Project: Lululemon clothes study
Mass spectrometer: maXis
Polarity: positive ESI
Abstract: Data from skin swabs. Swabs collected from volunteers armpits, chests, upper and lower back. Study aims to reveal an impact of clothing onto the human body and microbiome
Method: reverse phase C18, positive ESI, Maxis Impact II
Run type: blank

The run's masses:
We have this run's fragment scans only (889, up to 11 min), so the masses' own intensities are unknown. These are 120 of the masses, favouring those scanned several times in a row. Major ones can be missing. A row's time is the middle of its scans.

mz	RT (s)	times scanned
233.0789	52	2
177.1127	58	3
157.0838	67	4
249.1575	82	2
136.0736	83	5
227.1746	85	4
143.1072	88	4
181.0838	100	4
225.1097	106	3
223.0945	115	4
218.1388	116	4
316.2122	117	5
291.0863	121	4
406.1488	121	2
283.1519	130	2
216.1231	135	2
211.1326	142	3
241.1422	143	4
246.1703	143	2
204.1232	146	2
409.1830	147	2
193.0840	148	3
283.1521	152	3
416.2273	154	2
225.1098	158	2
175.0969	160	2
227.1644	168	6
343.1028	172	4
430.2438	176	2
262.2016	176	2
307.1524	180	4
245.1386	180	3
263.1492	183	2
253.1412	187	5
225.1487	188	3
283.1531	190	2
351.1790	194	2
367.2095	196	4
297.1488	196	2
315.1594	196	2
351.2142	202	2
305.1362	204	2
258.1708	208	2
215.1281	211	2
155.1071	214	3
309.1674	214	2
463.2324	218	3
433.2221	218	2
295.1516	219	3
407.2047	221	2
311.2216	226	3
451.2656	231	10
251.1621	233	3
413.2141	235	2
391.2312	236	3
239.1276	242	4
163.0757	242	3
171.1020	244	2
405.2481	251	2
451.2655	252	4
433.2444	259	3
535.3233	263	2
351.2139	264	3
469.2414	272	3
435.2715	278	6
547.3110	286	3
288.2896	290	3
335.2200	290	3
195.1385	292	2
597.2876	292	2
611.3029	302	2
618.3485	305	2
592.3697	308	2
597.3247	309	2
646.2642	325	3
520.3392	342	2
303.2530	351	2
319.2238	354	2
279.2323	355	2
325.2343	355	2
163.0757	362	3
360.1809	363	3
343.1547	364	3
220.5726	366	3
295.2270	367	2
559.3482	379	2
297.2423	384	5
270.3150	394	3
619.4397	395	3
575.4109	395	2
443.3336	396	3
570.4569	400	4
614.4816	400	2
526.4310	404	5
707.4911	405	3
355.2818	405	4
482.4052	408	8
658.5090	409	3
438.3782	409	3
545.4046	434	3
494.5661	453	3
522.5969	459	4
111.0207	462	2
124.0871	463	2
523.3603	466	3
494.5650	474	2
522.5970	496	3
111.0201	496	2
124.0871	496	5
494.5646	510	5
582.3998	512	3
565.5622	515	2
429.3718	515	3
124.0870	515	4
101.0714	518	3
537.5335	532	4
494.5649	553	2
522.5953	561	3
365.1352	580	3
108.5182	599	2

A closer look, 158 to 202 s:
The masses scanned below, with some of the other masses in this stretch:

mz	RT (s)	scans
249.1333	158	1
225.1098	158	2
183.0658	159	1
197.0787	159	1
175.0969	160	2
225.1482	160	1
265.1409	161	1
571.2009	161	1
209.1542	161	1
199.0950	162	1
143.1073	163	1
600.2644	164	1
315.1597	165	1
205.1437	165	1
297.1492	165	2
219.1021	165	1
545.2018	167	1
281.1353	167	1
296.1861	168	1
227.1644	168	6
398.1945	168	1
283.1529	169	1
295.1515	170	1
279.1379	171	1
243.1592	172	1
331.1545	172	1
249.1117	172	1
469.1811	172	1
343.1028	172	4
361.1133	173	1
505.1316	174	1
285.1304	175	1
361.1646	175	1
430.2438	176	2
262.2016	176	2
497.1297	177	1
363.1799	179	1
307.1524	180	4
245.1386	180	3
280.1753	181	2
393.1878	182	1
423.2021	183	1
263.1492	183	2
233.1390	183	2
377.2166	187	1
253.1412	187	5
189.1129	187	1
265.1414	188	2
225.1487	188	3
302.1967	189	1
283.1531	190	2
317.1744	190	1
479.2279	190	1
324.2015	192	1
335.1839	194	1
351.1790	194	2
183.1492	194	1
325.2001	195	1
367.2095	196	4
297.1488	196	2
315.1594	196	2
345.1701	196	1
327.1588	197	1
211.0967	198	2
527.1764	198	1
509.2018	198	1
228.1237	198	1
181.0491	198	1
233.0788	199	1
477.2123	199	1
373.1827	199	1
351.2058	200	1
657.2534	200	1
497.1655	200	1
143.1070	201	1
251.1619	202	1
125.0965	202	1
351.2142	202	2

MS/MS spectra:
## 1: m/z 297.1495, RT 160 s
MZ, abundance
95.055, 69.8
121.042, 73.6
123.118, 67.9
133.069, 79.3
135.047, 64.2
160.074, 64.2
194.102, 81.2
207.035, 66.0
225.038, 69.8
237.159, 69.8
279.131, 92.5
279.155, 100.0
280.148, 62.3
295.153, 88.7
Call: Ion formula probably C19H21O3+. A better scan would help confirm this. Some main peaks are unassigned, so the spectrum may be mixed.

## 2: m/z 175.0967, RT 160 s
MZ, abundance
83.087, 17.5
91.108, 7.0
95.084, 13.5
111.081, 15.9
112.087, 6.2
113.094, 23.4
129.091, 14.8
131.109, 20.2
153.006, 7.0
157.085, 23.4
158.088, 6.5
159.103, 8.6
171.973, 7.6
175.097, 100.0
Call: Neutral losses: H2O to 157.085, CH2O2 to 129.091, CH2O2 + H2O to 111.081. Ion C8H15O4+, likely [M+H]+ of C8H14O4; structure open. (p = 0.87).
Candidates for C8H14O4 [M+H]+, with the chance of each:
- 4-tert-butyl-5-(hydroxymethyl)-1,3-dioxolan-2-one, CC(C)(C)C1OC(=O)OC1CO 0.14
- 5-(4-hydroxybutyl)-1,3-dioxan-2-one, O=C1OCC(CCCCO)CO1 0.07
- 4,4-diethyl-3-methyldioxetane-3-carboxylic acid, CCC1(CC)OOC1(C)C(=O)O 0.04
- none of these 0.75

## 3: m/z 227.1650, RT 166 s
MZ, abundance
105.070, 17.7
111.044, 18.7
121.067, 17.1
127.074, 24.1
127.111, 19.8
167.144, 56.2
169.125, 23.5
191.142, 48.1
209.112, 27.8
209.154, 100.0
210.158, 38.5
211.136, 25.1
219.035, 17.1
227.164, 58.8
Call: Neutral losses: H2O to 209.154, C2H4O2 to 167.144. Ion formula probably C13H23O3+. (p = 0.82).
Candidates for C13H22O3 [M+H]+, with the chance of each:
- Boscialin, CC(=O)C=CC1(O)C(C)CC(O)CC1(C)C 0.15
- none of these 0.85

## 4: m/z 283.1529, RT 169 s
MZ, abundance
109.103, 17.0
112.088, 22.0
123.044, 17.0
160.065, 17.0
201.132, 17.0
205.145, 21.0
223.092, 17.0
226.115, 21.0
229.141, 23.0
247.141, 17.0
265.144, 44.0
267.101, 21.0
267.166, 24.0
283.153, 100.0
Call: Neutral losses: H2O to 265.144. Ion formula probably C15H23O5+. A better scan would help confirm this.

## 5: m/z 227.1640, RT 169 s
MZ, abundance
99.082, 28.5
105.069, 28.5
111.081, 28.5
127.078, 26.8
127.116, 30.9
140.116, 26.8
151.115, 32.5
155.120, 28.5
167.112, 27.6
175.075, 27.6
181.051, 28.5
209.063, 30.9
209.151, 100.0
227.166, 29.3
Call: Ion formula probably C13H23O3+. Some main peaks are unassigned, so the spectrum may be mixed.

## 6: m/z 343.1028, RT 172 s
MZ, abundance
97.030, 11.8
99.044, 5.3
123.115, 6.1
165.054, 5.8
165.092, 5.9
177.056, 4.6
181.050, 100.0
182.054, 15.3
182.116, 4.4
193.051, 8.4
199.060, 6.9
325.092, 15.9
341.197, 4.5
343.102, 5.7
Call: Neutral losses: H2O to 325.092, C6H10O5 to 181.050. Ion C15H19O9+, likely [M+H]+ of C15H18O9; structure open. (p = 0.78)

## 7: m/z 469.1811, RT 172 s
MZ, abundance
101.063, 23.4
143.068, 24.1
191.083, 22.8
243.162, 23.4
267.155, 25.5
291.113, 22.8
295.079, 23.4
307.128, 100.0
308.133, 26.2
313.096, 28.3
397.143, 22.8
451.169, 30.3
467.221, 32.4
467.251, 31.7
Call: Neutral losses: H2O to 451.169, C6H10O5 to 307.128.

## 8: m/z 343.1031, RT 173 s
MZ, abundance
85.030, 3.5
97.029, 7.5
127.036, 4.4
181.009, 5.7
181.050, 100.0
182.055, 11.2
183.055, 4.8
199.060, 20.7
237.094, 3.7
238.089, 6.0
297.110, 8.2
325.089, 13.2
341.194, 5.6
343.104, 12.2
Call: Neutral losses: C6H10O5 to 181.050. Ion formula probably C15H19O9+. A better scan would help confirm this. (p = 0.84)

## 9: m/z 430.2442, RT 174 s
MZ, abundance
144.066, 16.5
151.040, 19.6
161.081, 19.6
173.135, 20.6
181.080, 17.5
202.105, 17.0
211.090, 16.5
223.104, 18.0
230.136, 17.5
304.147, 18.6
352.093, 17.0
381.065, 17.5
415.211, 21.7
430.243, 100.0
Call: Ion formula probably C21H36NO8+. A better scan would help confirm this.

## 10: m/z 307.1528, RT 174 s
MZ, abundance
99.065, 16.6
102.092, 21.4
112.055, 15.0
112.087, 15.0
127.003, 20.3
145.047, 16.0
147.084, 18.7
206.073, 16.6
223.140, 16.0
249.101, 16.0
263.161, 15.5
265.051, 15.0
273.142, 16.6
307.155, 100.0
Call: Neutral losses: CO2 to 263.161. Ion formula probably C15H24NaO5+. The call may need more than this one scan.

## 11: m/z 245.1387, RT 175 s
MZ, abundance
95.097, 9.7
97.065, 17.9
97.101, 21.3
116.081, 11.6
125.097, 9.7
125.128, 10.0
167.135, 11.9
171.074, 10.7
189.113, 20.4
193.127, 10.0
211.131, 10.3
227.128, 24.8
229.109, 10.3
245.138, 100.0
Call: Neutral losses: H2O to 227.128. Ion formula probably C12H21O5+.

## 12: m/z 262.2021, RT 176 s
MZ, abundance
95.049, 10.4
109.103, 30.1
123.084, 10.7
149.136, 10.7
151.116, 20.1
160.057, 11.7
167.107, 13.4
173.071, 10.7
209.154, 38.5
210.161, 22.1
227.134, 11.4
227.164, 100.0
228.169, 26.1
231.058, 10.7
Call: Neutral losses: H2O + NH3 to 227.164. Ion formula probably C13H28NO4+. A better scan would help confirm this. (p = 0.80)

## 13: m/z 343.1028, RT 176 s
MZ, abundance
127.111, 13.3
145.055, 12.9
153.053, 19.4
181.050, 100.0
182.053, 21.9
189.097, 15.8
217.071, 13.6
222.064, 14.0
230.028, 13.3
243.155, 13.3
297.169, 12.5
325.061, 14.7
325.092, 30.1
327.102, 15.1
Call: Neutral losses: H2O to 325.092, C6H10O5 to 181.050. Ion formula probably C15H19O9+. A better scan would help confirm this. Some main peaks are unassigned, so the spectrum may be mixed.

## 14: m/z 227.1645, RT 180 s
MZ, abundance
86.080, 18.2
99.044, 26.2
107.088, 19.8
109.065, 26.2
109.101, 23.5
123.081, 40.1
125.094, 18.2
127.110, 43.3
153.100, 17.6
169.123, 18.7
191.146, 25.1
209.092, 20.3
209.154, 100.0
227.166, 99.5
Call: Neutral losses: H2O to 209.154. Composition C13H23O3+; not identified further.

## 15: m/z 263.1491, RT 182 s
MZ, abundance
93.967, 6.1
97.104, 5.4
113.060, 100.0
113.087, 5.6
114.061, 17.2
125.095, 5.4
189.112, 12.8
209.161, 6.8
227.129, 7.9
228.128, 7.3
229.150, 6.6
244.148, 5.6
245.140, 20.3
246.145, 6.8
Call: Neutral losses: H2O to 245.140. A weak lead: MG 9:1;O2, C12H22O6, [M+H]+. A better scan would help confirm this. (p = 0.64)

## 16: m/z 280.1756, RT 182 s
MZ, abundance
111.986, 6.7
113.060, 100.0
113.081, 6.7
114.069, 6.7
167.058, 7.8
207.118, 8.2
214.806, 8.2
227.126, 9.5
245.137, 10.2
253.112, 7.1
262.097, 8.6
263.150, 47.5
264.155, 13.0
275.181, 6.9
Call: Appears at about the same time as scan 15, and together they fit one molecule, C12H22O6, as [M+H]+ there and [M+NH4]+ here. The ion is then C12H26NO6+.

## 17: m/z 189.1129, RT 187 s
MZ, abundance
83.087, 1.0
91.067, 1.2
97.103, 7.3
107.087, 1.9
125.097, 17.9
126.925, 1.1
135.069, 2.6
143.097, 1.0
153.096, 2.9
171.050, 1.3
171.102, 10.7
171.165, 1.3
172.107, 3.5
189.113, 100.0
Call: Neutral losses: H2O to 171.102, CH2O2 + H2O to 125.097. [M+H]+ of C9H16O4; best candidate, uncertain: Azelaic acid, O=C(O)CCCCCCCC(=O)O. (p = 0.69). Class: Fatty Acyls.
Candidates for C9H16O4 [M+H]+, with the chance of each:
- Azelaic acid, O=C(O)CCCCCCCC(=O)O 0.69
- none of these 0.31

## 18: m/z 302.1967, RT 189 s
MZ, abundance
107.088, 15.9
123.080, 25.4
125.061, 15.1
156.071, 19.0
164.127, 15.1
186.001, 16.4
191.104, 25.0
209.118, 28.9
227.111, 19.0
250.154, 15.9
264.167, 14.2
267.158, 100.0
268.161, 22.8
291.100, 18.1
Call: Neutral losses: H2O + NH3 to 267.158. Ion formula probably C15H28NO5+.

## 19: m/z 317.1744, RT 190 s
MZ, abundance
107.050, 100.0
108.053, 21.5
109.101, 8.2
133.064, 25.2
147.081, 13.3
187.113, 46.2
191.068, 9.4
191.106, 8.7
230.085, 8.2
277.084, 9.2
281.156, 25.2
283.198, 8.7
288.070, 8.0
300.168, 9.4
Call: Neutral losses: 2 H2O to 281.156. Ion C19H25O4+, likely [M+H]+ of C19H24O4; structure open. (p = 0.74)

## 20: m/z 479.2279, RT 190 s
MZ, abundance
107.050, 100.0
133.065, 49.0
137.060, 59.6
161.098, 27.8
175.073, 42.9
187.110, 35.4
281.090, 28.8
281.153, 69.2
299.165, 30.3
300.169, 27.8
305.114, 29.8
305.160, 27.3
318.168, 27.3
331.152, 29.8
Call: Neutral losses: C6H12O6 to 299.165. Ion formula probably C25H35O9+. (p = 0.58).
Candidates for C25H34O9 [M+H]+, with the chance of each:
- OCC1OC(OC(CCc2ccc(O)cc2)CC(O)CCc2ccc(O)cc2)C(O)C(O)C1O 0.37
- OCC1OC(OC(CCCCc2ccc(O)c(O)c2)CCc2ccc(O)cc2)C(O)C(O)C1O 0.04
- none of these 0.59

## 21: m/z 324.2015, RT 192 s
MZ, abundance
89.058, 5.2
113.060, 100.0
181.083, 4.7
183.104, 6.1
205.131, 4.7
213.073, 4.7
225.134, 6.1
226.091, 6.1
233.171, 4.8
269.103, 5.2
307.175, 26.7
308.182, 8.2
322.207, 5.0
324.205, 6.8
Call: Neutral losses: NH3 to 307.175. Formula candidates: C14H30NO7+, score 0.44.

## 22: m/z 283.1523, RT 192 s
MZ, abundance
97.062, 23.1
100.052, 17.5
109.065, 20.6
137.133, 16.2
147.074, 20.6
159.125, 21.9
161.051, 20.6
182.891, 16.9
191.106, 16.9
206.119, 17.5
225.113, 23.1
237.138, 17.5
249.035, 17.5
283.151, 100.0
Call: Ion formula probably C15H23O5+. A better scan would help confirm this. Some main peaks are unassigned, so the spectrum may be mixed.

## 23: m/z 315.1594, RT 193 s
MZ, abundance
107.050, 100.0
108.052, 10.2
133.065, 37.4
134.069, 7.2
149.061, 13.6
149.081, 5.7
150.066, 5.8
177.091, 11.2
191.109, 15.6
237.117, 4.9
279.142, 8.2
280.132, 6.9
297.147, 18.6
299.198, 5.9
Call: Neutral losses: H2O to 297.147. [M+H]+ of C19H22O4; a weak lead is Platyphyllonol, O=C(CCc1ccc(O)cc1)CC(O)CCc1ccc(O)cc1 or something close to it. (p = 0.65). Class: Diarylheptanoids.
Candidates for C19H22O4 [M+H]+, with the chance of each:
- Platyphyllonol, O=C(CCc1ccc(O)cc1)CC(O)CCc1ccc(O)cc1 0.34
- none of these 0.66

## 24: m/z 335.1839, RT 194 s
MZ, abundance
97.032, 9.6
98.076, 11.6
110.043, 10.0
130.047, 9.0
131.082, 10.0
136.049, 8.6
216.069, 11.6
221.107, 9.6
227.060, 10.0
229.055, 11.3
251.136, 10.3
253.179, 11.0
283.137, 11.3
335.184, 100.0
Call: Ion formula probably C19H27O5+. This ion alone may not settle the call.

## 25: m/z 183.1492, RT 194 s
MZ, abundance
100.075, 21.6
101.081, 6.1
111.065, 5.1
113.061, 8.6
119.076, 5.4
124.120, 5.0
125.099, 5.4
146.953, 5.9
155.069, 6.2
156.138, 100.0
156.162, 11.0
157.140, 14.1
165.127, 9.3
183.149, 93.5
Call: Neutral losses: HCN to 156.138. Ion C10H19N2O+, likely [M+H]+ of C10H18N2O; structure open. (p = 0.84)

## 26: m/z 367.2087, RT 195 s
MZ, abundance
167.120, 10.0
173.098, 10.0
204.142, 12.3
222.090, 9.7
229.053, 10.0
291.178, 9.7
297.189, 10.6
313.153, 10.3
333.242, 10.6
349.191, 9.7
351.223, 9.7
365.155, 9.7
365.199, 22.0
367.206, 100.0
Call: Ion formula probably C18H32NaO6+. This ion alone may not settle the call.

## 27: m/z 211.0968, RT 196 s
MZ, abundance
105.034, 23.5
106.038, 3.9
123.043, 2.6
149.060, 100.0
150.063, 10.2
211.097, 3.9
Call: Likely 2-(2-Hydroxyethoxy)ethyl benzoate, O=C(OCCOCCO)c1ccccc1 (C11H14O4, [M+H]+). (p = 0.76). Class: Benzene and substituted derivatives.
Candidates for C11H14O4 [M+H]+, with the chance of each:
- 2-(2-Hydroxyethoxy)ethyl benzoate, O=C(OCCOCCO)c1ccccc1 0.76
- none of these 0.24

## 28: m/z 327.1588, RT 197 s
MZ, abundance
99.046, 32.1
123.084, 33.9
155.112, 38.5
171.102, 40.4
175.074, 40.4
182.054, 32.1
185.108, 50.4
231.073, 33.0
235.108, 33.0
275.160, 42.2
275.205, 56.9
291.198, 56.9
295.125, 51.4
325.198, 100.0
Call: Ion formula probably C20H23O4+. A better scan would help confirm this. Some main peaks are unassigned, so the spectrum may be mixed.

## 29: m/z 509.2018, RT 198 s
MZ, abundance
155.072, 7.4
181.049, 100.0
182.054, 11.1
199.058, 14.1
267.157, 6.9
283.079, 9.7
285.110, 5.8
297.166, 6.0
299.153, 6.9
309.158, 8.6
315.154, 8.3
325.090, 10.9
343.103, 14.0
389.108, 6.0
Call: Ion formula probably C25H33O11+. (p = 0.60)

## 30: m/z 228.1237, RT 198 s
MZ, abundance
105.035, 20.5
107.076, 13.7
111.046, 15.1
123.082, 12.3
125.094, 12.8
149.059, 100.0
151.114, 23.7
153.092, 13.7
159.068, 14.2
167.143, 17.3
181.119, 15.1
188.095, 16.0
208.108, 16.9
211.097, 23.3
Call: Comes out with scan 27, and the two masses fit one molecule, C11H14O4, as [M+H]+ there and [M+NH4]+ here. So this ion is probably C11H18NO4+.

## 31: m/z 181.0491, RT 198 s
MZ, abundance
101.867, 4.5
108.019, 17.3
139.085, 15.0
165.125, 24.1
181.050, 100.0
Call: Ion formula probably C9H9O4+. May be an in-source fragment.

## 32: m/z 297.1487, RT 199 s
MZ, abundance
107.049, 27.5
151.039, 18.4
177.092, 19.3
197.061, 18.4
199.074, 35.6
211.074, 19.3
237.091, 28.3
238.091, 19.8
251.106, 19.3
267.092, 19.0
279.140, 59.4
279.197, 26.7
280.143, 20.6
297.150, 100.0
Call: Neutral losses: H2O to 279.140, C2H6O to 251.106. Ion formula probably C19H21O3+. (p = 0.88)

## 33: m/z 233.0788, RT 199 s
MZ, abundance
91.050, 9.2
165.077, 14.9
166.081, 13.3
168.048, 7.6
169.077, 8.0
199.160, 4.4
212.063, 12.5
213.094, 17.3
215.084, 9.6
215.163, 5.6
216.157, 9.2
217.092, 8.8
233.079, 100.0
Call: Comes out with scan 27, and the two masses fit one molecule, C11H14O4, as [M+H]+ there and [M+Na]+ here. So this ion is probably C11H14NaO4+.

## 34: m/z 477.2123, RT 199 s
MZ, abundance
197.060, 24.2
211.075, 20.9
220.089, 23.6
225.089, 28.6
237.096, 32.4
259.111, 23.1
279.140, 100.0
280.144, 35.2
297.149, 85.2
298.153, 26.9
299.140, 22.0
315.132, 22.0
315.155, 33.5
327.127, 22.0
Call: Neutral losses: C6H12O6 to 297.149. Ion formula probably C25H33O9+. (p = 0.74)

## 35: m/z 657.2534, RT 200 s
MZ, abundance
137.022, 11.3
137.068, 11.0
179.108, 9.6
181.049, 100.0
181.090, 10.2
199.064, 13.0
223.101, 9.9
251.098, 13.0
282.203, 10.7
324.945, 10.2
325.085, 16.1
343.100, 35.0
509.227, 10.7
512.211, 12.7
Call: Ion C34H41O13+, likely [M+H]+ of C34H40O13; structure open. A better scan would help confirm this. (p = 0.77)

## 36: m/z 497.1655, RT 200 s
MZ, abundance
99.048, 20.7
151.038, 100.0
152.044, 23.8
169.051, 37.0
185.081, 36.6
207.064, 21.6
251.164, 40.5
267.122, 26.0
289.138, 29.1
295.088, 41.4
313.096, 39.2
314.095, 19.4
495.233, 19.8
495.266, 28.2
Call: Ion formula probably C23H29O12+.

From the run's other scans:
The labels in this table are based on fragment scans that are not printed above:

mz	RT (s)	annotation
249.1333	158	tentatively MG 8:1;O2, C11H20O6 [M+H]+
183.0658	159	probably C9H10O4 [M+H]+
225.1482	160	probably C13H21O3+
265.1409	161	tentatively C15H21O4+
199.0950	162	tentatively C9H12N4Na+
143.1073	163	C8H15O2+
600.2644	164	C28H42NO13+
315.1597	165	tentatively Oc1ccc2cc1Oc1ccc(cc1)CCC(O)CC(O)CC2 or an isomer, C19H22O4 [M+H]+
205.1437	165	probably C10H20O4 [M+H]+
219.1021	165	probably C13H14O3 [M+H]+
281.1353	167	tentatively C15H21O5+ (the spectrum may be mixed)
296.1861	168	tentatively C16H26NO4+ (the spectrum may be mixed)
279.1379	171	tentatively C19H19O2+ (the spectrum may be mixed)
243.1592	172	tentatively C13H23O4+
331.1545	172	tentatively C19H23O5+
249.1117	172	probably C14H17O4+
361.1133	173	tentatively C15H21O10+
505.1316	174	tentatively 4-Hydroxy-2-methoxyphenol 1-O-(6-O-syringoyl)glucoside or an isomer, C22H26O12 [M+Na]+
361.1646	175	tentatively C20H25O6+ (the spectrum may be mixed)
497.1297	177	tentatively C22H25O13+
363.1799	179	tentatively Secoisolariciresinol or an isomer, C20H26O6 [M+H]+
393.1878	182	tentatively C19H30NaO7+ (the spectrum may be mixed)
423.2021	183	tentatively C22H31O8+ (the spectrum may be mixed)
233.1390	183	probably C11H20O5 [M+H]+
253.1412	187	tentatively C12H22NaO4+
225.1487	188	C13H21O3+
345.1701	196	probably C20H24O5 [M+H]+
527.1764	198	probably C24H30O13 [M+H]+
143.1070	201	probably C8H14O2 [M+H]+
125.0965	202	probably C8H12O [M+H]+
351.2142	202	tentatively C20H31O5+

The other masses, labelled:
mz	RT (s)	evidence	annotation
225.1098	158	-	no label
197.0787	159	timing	probably [M+Na]+ of the molecule that gives 175.0969 (C8H14O4)
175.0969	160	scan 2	probably C8H14O4 [M+H]+
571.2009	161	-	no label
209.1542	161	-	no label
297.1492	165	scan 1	tentatively C19H21O3+ (the spectrum may be mixed)
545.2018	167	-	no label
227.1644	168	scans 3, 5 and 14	tentatively C13H23O3+
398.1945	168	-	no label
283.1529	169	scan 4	tentatively C15H23O5+
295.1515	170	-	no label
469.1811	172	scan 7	no label
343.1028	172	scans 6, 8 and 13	probably C15H18O9 [M+H]+
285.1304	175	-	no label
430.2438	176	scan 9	tentatively C21H36NO8+
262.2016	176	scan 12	tentatively C13H28NO4+
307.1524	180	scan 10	tentatively C15H24NaO5+
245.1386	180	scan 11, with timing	probably [M+H-H2O]+ of the molecule that gives 263.1492 (tentatively MG 9:1;O2)
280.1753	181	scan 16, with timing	probably [M+NH4]+ of the molecule that gives 263.1492 (tentatively MG 9:1;O2)
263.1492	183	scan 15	tentatively MG 9:1;O2, C12H22O6 [M+H]+
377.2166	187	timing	probably [2M+H]+ of the molecule that gives 189.1129 (tentatively Azelaic acid)
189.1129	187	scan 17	tentatively Azelaic acid, C9H16O4 [M+H]+
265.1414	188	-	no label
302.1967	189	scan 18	tentatively C15H28NO5+
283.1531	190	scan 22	tentatively C15H23O5+ (the spectrum may be mixed)
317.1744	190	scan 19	probably C19H24O4 [M+H]+
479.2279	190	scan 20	tentatively C25H35O9+
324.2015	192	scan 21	no label
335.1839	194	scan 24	tentatively C19H27O5+
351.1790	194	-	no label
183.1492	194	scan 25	probably C10H18N2O [M+H]+
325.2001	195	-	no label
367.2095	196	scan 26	tentatively C18H32NaO6+
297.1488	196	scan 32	tentatively C19H21O3+
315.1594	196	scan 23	tentatively Platyphyllonol or an isomer, C19H22O4 [M+H]+
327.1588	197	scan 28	tentatively C20H23O4+ (the spectrum may be mixed)
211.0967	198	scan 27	likely 2-(2-Hydroxyethoxy)ethyl benzoate, C11H14O4 [M+H]+, usually a lab contaminant
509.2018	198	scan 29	tentatively C25H33O11+
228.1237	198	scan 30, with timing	probably [M+NH4]+ of the molecule that gives 211.0967 (likely 2-(2-Hydroxyethoxy)ethyl benzoate), usually a lab contaminant
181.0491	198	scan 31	tentatively C9H9O4+
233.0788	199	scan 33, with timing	probably [M+Na]+ of the molecule that gives 211.0967 (likely 2-(2-Hydroxyethoxy)ethyl benzoate), usually a lab contaminant
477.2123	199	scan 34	tentatively C25H33O9+
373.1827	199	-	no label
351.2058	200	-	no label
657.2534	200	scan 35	probably C34H40O13 [M+H]+
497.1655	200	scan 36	tentatively C23H29O12+
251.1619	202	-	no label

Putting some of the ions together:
- At 160 s, 2 masses probably come from one molecule, C8H14O4: 175.0969 [M+H]+ and 197.0787 [M+Na]+.
- At 183 s, 3 masses probably come from one molecule, tentatively MG 9:1;O2 (C12H22O6): 263.1492 [M+H]+, 280.1753 [M+NH4]+ and 245.1386 [M+H-H2O]+.
- At 187 s, 2 masses probably come from one molecule, tentatively Azelaic acid (C9H16O4): 189.1129 [M+H]+ and 377.2166 [2M+H]+.
- At 198 s, 3 masses probably come from one molecule, likely 2-(2-Hydroxyethoxy)ethyl benzoate (C11H14O4), usually a lab contaminant: 211.0967 [M+H]+, 233.0788 [M+Na]+ and 228.1237 [M+NH4]+.